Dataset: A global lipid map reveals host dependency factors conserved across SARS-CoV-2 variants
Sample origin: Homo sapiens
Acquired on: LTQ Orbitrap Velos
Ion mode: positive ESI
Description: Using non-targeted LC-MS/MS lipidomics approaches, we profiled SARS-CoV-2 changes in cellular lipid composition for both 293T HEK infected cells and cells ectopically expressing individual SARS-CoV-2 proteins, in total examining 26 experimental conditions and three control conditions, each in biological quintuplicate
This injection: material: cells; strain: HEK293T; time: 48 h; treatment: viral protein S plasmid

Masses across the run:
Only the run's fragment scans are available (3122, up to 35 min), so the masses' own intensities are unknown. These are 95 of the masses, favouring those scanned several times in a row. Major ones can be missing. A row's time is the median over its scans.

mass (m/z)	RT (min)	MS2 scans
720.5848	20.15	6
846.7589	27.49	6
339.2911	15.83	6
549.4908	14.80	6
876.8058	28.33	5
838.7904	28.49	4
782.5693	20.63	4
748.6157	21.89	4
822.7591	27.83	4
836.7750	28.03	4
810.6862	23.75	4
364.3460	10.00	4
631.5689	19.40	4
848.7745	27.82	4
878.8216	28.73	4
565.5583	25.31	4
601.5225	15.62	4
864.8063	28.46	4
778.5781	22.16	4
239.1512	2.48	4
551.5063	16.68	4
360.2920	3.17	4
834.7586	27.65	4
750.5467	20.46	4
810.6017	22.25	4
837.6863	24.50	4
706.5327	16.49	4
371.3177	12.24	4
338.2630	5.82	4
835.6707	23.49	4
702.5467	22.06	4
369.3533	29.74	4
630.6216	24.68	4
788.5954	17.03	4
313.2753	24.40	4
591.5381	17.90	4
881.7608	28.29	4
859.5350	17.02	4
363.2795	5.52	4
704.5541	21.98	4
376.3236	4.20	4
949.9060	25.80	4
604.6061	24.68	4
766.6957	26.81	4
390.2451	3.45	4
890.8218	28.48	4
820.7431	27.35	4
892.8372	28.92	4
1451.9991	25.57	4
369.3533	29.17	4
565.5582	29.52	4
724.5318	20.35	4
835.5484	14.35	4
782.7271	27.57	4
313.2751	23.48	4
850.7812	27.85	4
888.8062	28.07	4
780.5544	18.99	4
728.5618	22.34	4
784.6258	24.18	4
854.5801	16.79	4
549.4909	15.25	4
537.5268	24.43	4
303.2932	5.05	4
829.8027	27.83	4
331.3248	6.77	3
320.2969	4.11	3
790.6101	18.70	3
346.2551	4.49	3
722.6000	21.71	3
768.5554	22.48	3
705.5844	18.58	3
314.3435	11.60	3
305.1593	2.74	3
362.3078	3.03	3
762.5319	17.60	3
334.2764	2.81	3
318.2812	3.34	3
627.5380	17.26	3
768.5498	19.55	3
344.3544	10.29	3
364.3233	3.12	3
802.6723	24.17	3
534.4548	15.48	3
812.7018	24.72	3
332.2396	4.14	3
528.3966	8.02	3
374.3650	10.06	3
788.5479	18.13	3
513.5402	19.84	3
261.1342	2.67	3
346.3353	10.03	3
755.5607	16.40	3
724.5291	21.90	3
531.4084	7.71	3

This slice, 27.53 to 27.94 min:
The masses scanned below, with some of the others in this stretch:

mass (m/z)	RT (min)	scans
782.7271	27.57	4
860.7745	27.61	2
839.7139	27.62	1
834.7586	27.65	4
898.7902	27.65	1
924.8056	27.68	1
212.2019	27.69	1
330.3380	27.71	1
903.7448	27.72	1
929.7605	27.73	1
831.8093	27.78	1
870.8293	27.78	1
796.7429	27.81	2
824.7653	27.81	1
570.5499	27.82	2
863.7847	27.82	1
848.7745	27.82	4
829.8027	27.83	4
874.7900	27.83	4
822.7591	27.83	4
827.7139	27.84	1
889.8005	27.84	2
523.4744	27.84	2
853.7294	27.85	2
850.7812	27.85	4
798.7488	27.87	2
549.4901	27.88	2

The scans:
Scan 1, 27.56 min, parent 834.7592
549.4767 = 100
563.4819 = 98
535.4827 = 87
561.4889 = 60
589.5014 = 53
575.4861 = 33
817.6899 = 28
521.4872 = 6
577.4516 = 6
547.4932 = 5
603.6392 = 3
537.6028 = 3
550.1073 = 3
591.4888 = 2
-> The ion is C52H100NO6+.

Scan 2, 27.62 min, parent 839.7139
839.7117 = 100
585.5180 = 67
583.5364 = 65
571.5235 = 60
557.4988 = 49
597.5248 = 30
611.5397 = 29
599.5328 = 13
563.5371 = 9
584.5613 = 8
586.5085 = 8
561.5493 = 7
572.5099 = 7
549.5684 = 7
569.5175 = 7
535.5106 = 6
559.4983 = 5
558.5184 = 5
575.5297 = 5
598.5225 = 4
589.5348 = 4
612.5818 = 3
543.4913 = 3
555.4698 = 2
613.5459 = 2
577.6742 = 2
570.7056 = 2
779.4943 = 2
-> Best ion formula, uncertain: C52H96NaO6+. This ion alone may not settle the call.

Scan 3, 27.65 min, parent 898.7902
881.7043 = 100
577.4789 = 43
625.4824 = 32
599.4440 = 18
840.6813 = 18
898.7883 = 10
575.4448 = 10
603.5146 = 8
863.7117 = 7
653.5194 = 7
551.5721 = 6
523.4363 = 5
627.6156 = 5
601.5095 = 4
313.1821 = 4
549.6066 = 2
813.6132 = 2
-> Best ion formula, uncertain: C57H104NO6+. Some main peaks are unassigned, so the spectrum may be mixed.

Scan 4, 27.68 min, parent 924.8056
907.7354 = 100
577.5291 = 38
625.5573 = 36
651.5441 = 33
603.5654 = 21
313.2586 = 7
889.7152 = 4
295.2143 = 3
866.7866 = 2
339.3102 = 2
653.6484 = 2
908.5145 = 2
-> The ion is C59H106NO6+.

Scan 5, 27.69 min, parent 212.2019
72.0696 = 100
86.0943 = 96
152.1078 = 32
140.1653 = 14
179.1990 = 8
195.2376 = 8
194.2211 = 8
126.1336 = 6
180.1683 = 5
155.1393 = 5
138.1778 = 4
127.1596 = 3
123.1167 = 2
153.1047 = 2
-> The ion is C13H26NO+. This scan alone may not settle the call. Some main peaks are unassigned, so the spectrum may be mixed.

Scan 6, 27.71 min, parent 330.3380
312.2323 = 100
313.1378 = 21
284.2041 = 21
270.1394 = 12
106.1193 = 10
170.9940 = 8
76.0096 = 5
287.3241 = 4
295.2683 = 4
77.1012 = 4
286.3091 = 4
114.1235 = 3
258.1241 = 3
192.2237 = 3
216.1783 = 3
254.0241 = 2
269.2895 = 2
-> Best ion formula, uncertain: C20H44NO2+. Some main peaks are unassigned, so the spectrum may be mixed.

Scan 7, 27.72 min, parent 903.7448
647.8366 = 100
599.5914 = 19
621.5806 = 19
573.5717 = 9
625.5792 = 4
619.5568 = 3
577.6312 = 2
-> The ion is C57H100NaO6+. This scan alone may not settle the call.

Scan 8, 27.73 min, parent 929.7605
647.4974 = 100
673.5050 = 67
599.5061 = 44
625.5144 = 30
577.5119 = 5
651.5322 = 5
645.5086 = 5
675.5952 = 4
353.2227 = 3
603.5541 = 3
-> The ion is C59H102NaO6+. This scan alone may not settle the call.

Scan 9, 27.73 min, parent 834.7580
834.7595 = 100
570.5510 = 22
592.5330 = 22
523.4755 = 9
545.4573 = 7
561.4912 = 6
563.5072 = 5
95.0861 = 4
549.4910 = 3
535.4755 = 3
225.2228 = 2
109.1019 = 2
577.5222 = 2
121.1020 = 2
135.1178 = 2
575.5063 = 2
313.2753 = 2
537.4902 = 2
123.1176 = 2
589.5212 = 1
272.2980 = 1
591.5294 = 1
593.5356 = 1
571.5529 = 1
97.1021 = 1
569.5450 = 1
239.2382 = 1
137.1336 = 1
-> Best ion formula, uncertain: C52H100NO6+. This scan alone may not settle the call.
Annotated peaks:
- 834.7595 = C52H100NO6+ precursor
- 592.5330 = C37H70NO4+
- 589.5212 = C38H69O4+
- 577.5222 = C37H69O4+
- 575.5063 = C37H67O4+
- 570.5510 = C35H72NO4+
- 563.5072 = C36H67O4+
- 561.4912 = C36H65O4+
- 549.4910 = C35H65O4+
- 537.4902 = C34H65O4+
- 535.4755 = C34H63O4+
- 523.4755 = C33H63O4+
- 313.2753 = C19H37O3+
- 239.2382 = C16H31O+
- 225.2228 = C15H29O+
- 137.1336 = C10H17+
- 135.1178 = C10H15+
- 123.1176 = C9H15+
- 121.1020 = C9H13+
- 109.1019 = C8H13+
- 97.1021 = C7H13+
- 95.0861 = C7H11+

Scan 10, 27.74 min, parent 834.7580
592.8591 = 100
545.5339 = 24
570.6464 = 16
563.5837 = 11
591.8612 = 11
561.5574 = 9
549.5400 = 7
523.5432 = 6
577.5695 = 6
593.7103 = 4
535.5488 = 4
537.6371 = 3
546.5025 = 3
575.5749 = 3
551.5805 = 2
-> Best ion formula, uncertain: C52H100NO6+. Some main peaks are unassigned, so the spectrum may be mixed.

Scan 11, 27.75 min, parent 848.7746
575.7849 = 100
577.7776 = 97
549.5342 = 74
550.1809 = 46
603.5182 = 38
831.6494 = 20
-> Best ion formula, uncertain: C53H102NO6+. This scan alone may not settle the call. Some main peaks are unassigned, so the spectrum may be mixed.

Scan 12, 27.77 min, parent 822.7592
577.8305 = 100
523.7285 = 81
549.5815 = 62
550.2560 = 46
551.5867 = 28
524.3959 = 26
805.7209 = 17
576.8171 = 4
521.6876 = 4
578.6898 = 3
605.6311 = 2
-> Best ion formula, uncertain: C51H100NO6+.

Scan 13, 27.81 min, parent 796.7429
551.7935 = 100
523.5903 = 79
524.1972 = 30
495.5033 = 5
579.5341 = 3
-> Best ion formula, uncertain: C49H98NO6+. This scan alone may not settle the call. Some main peaks are unassigned, so the spectrum may be mixed.

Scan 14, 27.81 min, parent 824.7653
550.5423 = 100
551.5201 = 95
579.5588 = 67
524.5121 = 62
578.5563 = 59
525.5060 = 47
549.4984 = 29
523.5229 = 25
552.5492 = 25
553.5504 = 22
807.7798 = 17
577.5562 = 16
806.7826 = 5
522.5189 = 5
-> Best ion formula, uncertain: C51H100NO6+. The selected precursor is its M+2 isotope peak.

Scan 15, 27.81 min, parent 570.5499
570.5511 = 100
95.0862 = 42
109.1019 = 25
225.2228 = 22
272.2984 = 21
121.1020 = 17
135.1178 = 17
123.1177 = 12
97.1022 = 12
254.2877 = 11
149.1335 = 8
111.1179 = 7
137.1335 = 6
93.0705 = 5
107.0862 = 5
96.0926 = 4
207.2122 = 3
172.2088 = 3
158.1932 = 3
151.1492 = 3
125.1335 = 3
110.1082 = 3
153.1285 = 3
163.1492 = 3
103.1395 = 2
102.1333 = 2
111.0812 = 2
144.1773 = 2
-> Small ions: 163.1492 C12H19+, 153.1285 C10H17O+, 151.1492 C11H19+, 149.1335 C11H17+, 137.1335 C10H17+, 135.1178 C10H15+, 125.1335 C9H17+, 123.1177 C9H15+, 121.1020 C9H13+, 111.1179 C8H15+, 109.1019 C8H13+, 107.0862 C8H11+, 97.1022 C7H13+, 95.0862 C7H11+, 93.0705 C7H9+. Ranked ion formulas (unconfirmed): C35H72NO4+, score 0.40. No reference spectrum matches.

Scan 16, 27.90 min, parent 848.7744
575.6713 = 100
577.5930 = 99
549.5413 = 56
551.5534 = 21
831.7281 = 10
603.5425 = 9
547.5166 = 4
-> Best ion formula, uncertain: C53H102NO6+.

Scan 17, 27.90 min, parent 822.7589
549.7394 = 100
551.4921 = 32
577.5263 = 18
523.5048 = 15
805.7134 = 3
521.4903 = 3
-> The ion is C51H100NO6+.

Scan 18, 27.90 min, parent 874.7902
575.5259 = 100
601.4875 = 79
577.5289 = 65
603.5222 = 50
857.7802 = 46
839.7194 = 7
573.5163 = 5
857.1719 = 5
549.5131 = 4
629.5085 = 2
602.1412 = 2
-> C55H104NO6+; most likely C55H100O6 as [M+NH4]+. No structure assigned.

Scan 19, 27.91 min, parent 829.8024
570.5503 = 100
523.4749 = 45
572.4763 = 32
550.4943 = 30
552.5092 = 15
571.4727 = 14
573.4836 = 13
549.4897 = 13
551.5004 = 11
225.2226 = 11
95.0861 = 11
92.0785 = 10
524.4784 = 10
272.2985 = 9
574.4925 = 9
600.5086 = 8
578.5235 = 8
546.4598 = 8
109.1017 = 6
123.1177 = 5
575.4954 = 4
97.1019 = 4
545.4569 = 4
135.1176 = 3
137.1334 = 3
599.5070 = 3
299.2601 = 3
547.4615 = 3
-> Small ions: 109.1017 C8H13+, 95.0861 C7H11+. Formula: undetermined. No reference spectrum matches.

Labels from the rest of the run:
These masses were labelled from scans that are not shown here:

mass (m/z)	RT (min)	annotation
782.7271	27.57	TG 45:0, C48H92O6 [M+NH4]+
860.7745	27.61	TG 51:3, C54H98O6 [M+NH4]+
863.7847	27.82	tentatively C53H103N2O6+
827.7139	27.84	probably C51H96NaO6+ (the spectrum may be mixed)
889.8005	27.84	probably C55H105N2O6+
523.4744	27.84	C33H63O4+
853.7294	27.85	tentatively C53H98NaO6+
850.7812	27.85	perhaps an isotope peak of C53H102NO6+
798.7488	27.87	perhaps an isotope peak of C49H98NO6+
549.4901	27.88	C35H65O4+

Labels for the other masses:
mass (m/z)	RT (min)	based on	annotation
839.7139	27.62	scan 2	tentatively C52H96NaO6+
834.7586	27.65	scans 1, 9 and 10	probably C52H100NO6+
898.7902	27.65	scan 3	tentatively C57H104NO6+ (the spectrum may be mixed)
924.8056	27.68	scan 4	probably C59H106NO6+
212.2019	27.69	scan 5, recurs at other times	probably C13H26NO+ (the spectrum may be mixed) (perhaps background, or a peak's tail)
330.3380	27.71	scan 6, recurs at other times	tentatively C20H44NO2+ (the spectrum may be mixed) (perhaps background, or a peak's tail)
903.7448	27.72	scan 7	probably C57H100NaO6+
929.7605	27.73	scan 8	probably C59H102NaO6+
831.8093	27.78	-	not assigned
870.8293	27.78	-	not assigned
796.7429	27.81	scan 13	tentatively C49H98NO6+ (the spectrum may be mixed)
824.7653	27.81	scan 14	perhaps an isotope peak of C51H100NO6+
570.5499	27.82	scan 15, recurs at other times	not assigned (perhaps background, or a peak's tail)
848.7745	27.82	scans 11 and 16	tentatively C53H102NO6+ (the spectrum may be mixed)
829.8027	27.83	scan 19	not assigned
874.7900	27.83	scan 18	probably C55H100O6 [M+NH4]+
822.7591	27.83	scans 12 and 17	tentatively C51H100NO6+